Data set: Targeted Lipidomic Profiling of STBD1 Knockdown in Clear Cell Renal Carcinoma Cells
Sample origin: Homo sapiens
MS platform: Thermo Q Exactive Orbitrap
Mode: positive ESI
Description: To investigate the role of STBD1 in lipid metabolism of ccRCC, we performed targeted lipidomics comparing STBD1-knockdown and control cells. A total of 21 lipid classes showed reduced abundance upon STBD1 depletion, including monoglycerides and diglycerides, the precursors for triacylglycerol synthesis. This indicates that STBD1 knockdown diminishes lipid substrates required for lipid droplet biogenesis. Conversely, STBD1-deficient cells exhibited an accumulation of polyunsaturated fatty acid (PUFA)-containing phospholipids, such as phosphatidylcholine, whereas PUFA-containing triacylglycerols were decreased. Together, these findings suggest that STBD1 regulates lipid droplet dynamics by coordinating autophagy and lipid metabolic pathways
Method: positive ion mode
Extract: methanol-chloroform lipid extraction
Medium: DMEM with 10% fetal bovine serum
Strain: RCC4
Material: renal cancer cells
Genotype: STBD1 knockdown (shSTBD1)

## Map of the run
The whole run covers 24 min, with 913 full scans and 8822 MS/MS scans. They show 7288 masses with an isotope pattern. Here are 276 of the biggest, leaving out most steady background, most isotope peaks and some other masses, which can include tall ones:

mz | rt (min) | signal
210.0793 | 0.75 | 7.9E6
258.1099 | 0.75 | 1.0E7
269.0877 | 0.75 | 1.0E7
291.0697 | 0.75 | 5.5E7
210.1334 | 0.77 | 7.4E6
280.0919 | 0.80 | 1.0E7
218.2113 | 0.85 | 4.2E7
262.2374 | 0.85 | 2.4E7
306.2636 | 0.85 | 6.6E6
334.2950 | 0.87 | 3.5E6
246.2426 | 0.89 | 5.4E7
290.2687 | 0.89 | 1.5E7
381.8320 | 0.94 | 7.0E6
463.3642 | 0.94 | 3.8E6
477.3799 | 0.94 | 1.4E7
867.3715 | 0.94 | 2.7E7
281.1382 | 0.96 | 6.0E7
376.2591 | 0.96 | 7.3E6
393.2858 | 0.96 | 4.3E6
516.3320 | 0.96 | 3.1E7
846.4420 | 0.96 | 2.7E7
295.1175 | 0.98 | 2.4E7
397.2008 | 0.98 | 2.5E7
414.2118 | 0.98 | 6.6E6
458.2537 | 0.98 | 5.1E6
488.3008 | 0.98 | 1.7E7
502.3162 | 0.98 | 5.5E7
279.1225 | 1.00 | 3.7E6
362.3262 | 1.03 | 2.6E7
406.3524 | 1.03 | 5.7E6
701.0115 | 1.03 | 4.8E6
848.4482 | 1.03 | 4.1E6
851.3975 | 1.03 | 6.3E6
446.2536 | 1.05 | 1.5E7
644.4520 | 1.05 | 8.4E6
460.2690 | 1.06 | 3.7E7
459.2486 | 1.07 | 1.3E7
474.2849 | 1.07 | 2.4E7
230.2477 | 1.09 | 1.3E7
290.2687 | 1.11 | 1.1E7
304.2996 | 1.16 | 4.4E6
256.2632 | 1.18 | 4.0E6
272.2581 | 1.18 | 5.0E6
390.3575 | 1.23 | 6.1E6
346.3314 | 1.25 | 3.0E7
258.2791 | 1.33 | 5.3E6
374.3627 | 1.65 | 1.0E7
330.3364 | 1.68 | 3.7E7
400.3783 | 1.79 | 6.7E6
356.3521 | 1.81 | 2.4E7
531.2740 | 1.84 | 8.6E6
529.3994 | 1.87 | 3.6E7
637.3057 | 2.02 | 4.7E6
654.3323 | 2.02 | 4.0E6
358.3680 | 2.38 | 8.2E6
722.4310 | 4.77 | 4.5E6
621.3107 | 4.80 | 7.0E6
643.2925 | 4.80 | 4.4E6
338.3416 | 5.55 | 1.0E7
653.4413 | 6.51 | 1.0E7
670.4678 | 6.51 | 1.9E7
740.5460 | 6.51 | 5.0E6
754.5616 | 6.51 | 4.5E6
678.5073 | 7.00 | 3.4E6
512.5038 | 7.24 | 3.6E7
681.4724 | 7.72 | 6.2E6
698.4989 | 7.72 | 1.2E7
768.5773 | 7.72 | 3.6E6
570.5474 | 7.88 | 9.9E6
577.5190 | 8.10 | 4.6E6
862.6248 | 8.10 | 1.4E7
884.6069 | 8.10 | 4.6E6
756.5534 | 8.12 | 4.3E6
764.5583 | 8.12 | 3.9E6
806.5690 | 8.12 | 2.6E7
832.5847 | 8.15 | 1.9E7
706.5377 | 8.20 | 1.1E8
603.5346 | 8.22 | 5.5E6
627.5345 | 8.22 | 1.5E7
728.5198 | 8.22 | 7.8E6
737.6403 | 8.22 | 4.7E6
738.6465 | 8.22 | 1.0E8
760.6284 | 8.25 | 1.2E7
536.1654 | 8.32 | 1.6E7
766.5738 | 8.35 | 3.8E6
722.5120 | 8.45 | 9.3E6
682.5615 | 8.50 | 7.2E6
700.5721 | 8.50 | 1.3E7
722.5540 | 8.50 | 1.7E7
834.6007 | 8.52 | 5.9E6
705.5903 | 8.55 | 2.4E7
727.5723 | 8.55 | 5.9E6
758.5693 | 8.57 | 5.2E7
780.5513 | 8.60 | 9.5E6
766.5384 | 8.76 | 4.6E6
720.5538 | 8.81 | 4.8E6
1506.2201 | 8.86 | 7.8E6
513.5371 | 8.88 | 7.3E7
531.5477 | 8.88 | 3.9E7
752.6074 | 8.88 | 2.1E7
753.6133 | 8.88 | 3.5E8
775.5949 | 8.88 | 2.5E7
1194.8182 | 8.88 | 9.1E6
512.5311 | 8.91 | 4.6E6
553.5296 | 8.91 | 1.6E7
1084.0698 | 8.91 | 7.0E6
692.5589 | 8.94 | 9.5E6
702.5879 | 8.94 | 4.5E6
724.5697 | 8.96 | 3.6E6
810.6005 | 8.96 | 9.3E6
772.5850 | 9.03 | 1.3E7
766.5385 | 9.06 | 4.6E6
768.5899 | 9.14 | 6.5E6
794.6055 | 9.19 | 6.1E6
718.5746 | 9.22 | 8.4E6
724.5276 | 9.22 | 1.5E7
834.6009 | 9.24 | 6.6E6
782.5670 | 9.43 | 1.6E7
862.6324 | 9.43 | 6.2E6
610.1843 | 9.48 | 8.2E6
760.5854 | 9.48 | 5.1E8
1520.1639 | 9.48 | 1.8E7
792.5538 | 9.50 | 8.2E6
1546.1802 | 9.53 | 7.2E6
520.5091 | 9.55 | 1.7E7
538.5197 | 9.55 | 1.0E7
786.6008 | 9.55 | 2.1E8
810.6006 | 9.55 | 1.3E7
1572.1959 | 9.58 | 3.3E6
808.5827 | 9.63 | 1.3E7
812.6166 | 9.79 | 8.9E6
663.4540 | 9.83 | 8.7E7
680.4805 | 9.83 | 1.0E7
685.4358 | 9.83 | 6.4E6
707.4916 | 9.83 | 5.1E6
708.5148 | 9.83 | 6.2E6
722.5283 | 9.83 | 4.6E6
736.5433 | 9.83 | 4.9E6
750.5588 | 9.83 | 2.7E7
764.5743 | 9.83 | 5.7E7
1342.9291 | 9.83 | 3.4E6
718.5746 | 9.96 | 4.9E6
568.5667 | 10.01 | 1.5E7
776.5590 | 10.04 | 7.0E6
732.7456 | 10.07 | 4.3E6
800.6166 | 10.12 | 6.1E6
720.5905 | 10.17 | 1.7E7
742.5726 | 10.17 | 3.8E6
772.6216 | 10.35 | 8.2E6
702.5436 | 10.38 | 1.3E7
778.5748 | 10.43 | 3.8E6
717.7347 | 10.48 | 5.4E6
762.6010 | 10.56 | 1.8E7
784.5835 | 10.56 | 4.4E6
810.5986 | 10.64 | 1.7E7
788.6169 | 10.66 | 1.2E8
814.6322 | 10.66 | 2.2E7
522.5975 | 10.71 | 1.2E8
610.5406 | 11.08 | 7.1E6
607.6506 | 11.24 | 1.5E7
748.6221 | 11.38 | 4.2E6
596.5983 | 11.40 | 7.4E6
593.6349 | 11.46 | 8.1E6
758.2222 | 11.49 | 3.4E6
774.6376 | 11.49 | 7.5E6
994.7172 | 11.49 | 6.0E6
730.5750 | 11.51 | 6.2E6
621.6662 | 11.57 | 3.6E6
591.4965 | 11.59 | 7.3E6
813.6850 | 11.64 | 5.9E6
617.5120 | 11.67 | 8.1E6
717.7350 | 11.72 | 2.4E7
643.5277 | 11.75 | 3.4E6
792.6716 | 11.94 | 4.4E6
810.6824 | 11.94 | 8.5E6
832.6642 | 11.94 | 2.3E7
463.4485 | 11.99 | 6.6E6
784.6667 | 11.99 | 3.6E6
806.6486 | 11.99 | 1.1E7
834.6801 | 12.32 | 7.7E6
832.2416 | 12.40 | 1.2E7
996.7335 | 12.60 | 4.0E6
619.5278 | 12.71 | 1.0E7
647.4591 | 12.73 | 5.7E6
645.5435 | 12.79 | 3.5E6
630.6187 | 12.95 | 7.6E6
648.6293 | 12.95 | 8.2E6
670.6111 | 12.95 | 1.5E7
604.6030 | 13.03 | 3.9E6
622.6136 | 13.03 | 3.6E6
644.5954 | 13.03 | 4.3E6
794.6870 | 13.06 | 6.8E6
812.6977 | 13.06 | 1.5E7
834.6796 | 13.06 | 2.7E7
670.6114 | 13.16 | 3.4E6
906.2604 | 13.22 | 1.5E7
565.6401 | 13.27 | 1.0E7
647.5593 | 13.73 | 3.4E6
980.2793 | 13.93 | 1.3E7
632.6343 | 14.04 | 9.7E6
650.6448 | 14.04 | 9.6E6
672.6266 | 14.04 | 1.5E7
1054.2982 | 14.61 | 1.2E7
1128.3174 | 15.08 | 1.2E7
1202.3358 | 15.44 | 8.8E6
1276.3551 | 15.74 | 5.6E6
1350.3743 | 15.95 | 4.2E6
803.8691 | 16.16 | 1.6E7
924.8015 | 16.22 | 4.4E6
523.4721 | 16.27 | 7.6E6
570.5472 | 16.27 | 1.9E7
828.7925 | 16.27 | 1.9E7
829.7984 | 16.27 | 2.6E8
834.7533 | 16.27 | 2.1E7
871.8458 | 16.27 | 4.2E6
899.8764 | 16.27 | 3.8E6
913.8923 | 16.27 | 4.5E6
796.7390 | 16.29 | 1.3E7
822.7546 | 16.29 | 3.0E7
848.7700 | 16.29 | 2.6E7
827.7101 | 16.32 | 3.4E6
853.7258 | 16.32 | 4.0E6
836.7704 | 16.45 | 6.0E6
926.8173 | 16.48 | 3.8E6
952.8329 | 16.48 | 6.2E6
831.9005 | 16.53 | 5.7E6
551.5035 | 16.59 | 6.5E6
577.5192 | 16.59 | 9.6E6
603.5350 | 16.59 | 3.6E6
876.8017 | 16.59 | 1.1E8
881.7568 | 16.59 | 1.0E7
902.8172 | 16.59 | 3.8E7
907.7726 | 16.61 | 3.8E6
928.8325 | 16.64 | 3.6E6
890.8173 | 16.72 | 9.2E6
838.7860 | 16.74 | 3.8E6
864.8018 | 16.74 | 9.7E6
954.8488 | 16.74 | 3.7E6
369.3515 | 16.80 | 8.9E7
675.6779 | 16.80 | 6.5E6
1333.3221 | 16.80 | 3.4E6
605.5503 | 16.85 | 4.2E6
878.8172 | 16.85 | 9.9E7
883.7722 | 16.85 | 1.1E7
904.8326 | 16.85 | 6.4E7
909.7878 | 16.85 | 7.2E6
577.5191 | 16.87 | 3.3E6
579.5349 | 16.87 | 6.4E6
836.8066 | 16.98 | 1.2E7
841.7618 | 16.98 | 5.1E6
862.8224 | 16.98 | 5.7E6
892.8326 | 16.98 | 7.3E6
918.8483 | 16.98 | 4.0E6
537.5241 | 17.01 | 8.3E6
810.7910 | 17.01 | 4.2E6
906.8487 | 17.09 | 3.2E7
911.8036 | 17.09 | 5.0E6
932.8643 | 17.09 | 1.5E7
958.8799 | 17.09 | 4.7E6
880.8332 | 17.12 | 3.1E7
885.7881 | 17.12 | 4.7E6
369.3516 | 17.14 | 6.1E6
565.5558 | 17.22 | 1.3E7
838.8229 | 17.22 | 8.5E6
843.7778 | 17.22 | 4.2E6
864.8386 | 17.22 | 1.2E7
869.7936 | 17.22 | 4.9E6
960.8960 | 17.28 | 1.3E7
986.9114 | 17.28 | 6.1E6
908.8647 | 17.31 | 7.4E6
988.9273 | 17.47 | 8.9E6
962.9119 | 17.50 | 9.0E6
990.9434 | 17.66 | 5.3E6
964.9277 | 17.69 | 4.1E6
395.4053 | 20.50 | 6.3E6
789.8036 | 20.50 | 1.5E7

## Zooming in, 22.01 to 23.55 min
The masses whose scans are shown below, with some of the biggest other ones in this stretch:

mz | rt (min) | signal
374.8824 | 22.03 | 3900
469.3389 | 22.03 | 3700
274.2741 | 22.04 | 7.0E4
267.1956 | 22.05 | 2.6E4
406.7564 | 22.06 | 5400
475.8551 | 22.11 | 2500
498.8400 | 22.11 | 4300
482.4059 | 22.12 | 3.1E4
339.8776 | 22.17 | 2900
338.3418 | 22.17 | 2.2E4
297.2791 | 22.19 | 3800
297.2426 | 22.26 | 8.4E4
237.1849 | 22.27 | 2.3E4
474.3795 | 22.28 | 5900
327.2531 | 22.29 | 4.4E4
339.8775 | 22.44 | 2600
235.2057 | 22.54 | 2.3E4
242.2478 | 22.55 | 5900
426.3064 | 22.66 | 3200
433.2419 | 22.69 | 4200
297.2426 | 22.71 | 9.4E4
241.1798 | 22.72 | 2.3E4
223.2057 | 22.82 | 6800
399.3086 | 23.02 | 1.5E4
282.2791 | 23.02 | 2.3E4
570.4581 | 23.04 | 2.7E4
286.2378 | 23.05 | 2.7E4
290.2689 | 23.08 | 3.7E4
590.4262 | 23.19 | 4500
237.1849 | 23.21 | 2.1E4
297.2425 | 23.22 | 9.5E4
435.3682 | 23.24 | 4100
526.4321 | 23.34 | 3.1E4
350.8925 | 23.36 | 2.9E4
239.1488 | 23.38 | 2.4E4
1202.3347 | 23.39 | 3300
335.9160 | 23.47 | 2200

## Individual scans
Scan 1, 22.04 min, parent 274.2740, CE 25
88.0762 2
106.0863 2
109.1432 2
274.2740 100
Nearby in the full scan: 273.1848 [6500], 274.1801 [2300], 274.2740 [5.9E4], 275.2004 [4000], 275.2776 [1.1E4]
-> The ion is C16H36NO2+. (p = 0.98).
Assigned peaks:
- 88.0762 = C4H10NO+
- 106.0863 = C4H12NO2+
- 274.2740 = precursor

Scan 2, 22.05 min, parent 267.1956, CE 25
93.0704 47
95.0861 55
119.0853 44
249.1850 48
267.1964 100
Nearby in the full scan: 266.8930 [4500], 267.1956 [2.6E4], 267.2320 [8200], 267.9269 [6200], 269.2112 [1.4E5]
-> The ion is C16H27O3+. (p = 0.98).
Assigned peaks:
- 93.0704 = C7H9+
- 95.0861 = C7H11+
- 119.0853 = C9H11+
- 267.1964 = precursor
Chance of each structure for C16H26O3 [M+H]+:
- 0.35 CC1CCC2C(C)COC3CC4(C)CCC1C32OO4
- 0.12 CC1CCC2C(C)C(C)OC3OC4(C)CCC1C32O4
- 0.12 CC1CCC2C(C)COC3OC4(C)CCC1C32CO4
- 0.41 not listed

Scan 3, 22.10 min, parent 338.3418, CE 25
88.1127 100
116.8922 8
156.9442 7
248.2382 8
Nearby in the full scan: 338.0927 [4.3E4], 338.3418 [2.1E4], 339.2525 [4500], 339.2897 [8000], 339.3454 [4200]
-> The ion is C22H44NO+. (p = 0.95).
Assigned peaks:
- 88.1127 = C5H14N+
Chance of each structure for C22H43NO [M+H]+:
- 0.35 N-pentylheptadec-9-enamide, CCCCCCCC=CCCCCCCCC(=O)NCCCCC
- 0.65 not listed

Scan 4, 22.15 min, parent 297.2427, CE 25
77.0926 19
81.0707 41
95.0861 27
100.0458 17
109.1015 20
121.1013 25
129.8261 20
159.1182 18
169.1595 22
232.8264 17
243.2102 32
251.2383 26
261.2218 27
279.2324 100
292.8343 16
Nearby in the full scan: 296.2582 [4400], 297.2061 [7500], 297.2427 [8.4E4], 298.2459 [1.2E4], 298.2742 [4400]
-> The ion is C18H33O3+. (p = 1.00).
Assigned peaks:
- 81.0707 = C6H9+
- 95.0861 = C7H11+
- 109.1015 = C8H13+
- 121.1013 = C9H13+
- 159.1182 = C12H15+
- 169.1595 = C11H21O+
- 251.2383 = C17H31O+ (CH2O2 lost)
- 261.2218 = C18H29O+ (2 H2O lost)
- 279.2324 = C18H31O2+ (H2O lost)

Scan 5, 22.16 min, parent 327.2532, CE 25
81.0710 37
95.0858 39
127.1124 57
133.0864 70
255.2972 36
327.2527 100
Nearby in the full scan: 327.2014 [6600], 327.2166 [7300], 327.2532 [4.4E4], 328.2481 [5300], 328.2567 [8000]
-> The ion is C19H35O4+. (p = 0.93).
Assigned peaks:
- 81.0710 = C6H9+
- 95.0858 = C7H11+
- 127.1124 = C8H15O+
- 327.2527 = precursor
Chance of each structure for C19H36O5 [M+H-H2O]+:
- 0.27 bempedoic acid, CC(C)(CCCCCC(O)CCCCCC(C)(C)C(=O)O)C(=O)O
- 0.73 not listed

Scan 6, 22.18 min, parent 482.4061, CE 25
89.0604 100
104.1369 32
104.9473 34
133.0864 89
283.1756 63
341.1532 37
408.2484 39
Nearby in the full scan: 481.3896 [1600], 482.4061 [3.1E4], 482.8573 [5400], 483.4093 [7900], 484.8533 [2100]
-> C25H56NO7+; most likely C25H52O7 as [M+NH4]+. No structure assigned. (p = 0.94). Class: Organooxygen compounds.
Assigned peaks:
- 283.1756 = C12H27O7+

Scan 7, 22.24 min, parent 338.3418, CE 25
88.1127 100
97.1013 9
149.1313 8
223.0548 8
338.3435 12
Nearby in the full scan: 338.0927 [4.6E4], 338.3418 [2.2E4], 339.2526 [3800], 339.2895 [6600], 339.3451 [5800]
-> The ion is C22H44NO+. (p = 0.98).
Assigned peaks:
- 88.1127 = C5H14N+
- 97.1013 = C7H13+
- 338.3435 = precursor
Chance of each structure for C22H43NO [M+H]+:
- 0.35 N-pentylheptadec-9-enamide, CCCCCCCC=CCCCCCCCC(=O)NCCCCC
- 0.65 not listed

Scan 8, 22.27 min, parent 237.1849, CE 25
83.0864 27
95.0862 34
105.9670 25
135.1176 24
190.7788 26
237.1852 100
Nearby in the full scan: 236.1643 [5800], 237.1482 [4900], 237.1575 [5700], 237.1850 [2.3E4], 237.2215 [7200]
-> The ion is C15H25O2+. (p = 0.99).
Assigned peaks:
- 83.0864 = C6H11+
- 95.0862 = C7H11+
- 135.1176 = C10H15+
- 237.1852 = precursor
Chance of each structure for C15H24O2 [M+H]+:
- 0.27 Latia luciferin, CC(=COC=O)CCC1=C(C)CCCC1(C)C
- 0.08 CC1=CCC(C(C)=COC(=O)CC(C)C)CC1
- 0.04 ethyl 2,5,9-trimethyldeca-2,4,8-trienoate, CCOC(=O)C(C)=CC=C(C)CCC=C(C)C
- 0.61 not listed

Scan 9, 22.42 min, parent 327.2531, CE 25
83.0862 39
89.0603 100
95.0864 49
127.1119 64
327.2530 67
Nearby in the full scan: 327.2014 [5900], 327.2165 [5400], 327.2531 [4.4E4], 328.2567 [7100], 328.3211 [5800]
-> The ion is C19H35O4+. (p = 1.00).
Assigned peaks:
- 83.0862 = C6H11+
- 95.0864 = C7H11+
- 127.1119 = C8H15O+
- 327.2530 = precursor

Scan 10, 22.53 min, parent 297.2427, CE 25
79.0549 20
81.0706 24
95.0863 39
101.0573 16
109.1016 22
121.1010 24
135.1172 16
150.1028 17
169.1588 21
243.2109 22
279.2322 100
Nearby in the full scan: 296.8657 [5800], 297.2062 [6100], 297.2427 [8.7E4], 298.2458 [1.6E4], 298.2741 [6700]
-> The ion is C18H33O3+. (p = 1.00).
Assigned peaks:
- 79.0549 = C6H7+
- 81.0706 = C6H9+
- 95.0863 = C7H11+
- 109.1016 = C8H13+
- 121.1010 = C9H13+
- 135.1172 = C10H15+
- 169.1588 = C11H21O+
- 279.2322 = C18H31O2+ (H2O lost)

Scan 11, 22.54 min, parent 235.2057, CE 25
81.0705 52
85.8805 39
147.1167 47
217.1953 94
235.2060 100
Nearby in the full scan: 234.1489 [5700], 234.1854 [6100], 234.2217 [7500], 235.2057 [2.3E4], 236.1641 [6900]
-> The ion is C16H27O+. (p = 0.96).
Assigned peaks:
- 81.0705 = C6H9+
- 147.1167 = C11H15+ (C5H12O lost)
- 217.1953 = C16H25+ (H2O lost)
- 235.2060 = precursor
Chance of each structure for C16H26O [M+H]+:
- 0.27 tetracyclo[10.2.2.01,10.04,9]hexadecan-14-ol, OC1CC2CCC13CCC1CCCCC1C3C2
- 0.06 CC(C)C1(O)CC2(CC3CC4CC3CC2C4)C1
- 0.05 1-(2-adamantyl)-3-methylidenepentan-1-ol, C=C(CC)CC(O)C1C2CC3CC(C2)CC1C3
- 0.62 not listed

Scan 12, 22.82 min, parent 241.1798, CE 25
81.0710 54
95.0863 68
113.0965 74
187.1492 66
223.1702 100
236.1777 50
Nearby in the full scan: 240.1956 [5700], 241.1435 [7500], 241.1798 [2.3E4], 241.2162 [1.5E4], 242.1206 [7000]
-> The ion is C14H25O3+. (p = 0.99).
Assigned peaks:
- 81.0710 = C6H9+
- 95.0863 = C7H11+
- 113.0965 = C7H13O+
- 187.1492 = C14H19+ (3 H2O lost)
- 223.1702 = C14H23O2+ (H2O lost)

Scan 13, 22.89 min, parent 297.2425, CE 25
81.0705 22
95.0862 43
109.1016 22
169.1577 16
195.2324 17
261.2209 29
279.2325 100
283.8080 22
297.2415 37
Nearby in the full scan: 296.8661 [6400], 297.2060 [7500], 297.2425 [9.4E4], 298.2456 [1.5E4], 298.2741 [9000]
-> The ion is C18H33O3+. (p = 1.00).
Assigned peaks:
- 81.0705 = C6H9+
- 95.0862 = C7H11+
- 109.1016 = C8H13+
- 279.2325 = C18H31O2+ (H2O lost)
- 297.2415 = precursor

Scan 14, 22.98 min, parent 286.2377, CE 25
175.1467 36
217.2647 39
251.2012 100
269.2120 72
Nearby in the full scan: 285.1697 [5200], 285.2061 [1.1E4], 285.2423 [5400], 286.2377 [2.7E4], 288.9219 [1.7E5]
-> The ion is C16H32NO3+. (p = 0.96).
Assigned peaks:
- 251.2012 = C16H27O2+ (H2O + NH3 lost)
- 269.2120 = C16H29O3+ (NH3 lost)

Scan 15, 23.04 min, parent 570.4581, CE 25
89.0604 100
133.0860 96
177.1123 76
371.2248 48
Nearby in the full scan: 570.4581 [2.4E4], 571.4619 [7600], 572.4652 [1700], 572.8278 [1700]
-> C29H64NO9+; most likely C29H60O9 as [M+NH4]+. No structure assigned. (p = 0.95).
Assigned peaks:
- 89.0604 = C4H9O2+
- 133.0860 = C6H13O3+
- 177.1123 = C8H17O4+
Chance of each structure for C29H60O9 [M+NH4]+:
- 0.26 CCCCCCCCCCCC(C)OCCOCCOCCOCCOCCOCCOCCOCCO
- 0.14 CCCCCCCCCCCCCOCCOCCOCCOCCOCCOCCOCCOCCO
- 0.04 CCCCCCCCCCC(CC)OCCOCCOCCOCCOCCOCCOCCOCCO (in silico)
- 0.03 CCCCCCC(CCCCCC)OCCOCCOCCOCCOCCOCCOCCOCCO (in silico)
- 0.53 not listed

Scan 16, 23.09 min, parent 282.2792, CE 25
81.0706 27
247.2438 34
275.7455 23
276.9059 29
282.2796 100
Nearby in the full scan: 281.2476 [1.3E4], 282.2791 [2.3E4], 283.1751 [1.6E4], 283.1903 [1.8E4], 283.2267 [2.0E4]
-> The ion is C18H36NO+. (p = 0.98).
Assigned peaks:
- 81.0706 = C6H9+
- 247.2438 = C18H31+ (H2O + NH3 lost)
- 282.2796 = precursor

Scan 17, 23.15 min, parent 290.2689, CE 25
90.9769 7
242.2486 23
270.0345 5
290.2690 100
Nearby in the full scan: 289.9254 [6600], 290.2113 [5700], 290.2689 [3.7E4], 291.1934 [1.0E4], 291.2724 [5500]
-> The ion is C16H36NO3+. (p = 0.92).
Assigned peaks:
- 242.2486 = C15H32NO+ (CH4O2 lost)
- 290.2690 = precursor
Chance of each structure:
- 0.10 16-hydroxypalmitic acid, O=C(O)CCCCCCCCCCCCCCCO as [M+NH4]+
- 0.03 dodecyl-hydroxy-bis(2-hydroxyethyl)azanium, CCCCCCCCCCCC[N+](O)(CCO)CCO as [M]+
- 0.87 not listed

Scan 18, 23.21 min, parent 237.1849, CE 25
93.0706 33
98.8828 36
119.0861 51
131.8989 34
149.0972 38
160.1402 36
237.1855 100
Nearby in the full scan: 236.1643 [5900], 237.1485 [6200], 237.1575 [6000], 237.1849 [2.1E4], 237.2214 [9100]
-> The ion is C15H25O2+. (p = 0.94).
Assigned peaks:
- 93.0706 = C7H9+
- 119.0861 = C9H11+
- 149.0972 = C10H13O+ (C5H12O lost)
- 237.1855 = precursor

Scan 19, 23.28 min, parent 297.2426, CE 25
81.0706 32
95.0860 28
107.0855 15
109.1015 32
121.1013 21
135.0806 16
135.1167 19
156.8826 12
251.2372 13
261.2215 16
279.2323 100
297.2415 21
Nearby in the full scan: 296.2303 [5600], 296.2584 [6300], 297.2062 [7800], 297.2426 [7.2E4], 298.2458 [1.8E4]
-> The ion is C18H33O3+. (p = 1.00).
Assigned peaks:
- 81.0706 = C6H9+
- 95.0860 = C7H11+
- 107.0855 = C8H11+
- 109.1015 = C8H13+
- 121.1013 = C9H13+
- 135.0806 = C9H11O+
- 135.1167 = C10H15+
- 251.2372 = C17H31O+ (CH2O2 lost)
- 279.2323 = C18H31O2+ (H2O lost)
- 297.2415 = precursor

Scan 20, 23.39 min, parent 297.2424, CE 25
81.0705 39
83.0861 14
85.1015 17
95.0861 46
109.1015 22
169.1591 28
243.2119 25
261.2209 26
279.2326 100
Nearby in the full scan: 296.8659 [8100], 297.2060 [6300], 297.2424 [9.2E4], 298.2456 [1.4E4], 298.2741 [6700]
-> The ion is C18H33O3+. (p = 1.00).
Assigned peaks:
- 81.0705 = C6H9+
- 83.0861 = C6H11+
- 85.1015 = C6H13+
- 95.0861 = C7H11+
- 109.1015 = C8H13+
- 169.1591 = C11H21O+
- 243.2119 = C18H27+ (3 H2O lost)
- 279.2326 = C18H31O2+ (H2O lost)

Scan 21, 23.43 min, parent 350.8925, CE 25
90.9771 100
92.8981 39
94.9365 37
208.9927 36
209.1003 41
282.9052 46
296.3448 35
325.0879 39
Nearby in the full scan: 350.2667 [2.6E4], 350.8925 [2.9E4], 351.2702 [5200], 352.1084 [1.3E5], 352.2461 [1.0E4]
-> Likely inorganic or metal-containing ion. A better scan would help confirm this. (p = 0.78)

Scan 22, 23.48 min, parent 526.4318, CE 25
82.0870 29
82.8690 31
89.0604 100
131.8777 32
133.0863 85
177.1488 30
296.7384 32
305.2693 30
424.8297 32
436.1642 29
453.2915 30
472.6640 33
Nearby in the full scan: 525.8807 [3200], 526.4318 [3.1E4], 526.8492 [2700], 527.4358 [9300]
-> Ion formula probably C27H60NO8+. A better scan would help confirm this.

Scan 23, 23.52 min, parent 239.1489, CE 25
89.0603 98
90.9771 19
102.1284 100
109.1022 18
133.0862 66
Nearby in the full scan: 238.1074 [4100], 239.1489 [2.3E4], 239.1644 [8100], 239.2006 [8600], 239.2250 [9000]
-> Ion formula probably C10H23O6+. (p = 0.79) The spectrum may be mixed.
Assigned peaks:
- 89.0603 = C4H9O2+
- 109.1022 = C8H13+
- 133.0862 = C6H13O3+

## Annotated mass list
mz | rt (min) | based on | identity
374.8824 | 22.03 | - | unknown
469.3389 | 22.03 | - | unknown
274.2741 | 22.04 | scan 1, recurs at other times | C16H36NO2+ (perhaps background, or a peak's tail)
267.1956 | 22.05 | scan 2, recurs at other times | C16H27O3+ (perhaps background, or a peak's tail)
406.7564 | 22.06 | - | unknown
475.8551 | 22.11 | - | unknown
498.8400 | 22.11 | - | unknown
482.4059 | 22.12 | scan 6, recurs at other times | probably C25H52O7 [M+NH4]+ (perhaps background, or a peak's tail)
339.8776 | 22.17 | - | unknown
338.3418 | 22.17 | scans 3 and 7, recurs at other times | C22H44NO+ (perhaps background, or a peak's tail)
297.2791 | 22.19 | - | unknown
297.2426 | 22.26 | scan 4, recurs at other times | C18H33O3+ (perhaps background, or a peak's tail)
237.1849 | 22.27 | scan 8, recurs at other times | C15H25O2+ (perhaps background, or a peak's tail)
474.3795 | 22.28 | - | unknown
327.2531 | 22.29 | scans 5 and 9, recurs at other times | C19H35O4+ (perhaps background, or a peak's tail)
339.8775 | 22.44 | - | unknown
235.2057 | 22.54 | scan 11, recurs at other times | C16H27O+ (perhaps background, or a peak's tail)
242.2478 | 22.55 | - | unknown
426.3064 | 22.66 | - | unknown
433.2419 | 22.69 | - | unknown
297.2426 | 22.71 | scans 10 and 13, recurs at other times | C18H33O3+ (perhaps background, or a peak's tail)
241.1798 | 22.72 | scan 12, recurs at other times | C14H25O3+ (perhaps background, or a peak's tail)
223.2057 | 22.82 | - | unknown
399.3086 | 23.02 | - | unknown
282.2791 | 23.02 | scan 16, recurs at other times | C18H36NO+ (perhaps background, or a peak's tail)
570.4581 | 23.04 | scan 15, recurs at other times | probably C29H60O9 [M+NH4]+ (perhaps background, or a peak's tail)
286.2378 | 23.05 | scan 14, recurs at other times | C16H32NO3+ (perhaps background, or a peak's tail)
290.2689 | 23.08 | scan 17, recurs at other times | C16H36NO3+ (perhaps background, or a peak's tail)
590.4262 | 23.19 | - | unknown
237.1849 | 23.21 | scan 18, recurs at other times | C15H25O2+ (perhaps background, or a peak's tail)
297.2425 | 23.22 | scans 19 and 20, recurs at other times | C18H33O3+ (perhaps background, or a peak's tail)
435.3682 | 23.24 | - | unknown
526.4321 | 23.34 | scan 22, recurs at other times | tentatively C27H60NO8+ (perhaps background, or a peak's tail)
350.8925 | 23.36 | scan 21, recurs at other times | probably an inorganic or metal-containing ion (perhaps background, or a peak's tail)
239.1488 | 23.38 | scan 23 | tentatively C10H23O6+ (the spectrum may be mixed)
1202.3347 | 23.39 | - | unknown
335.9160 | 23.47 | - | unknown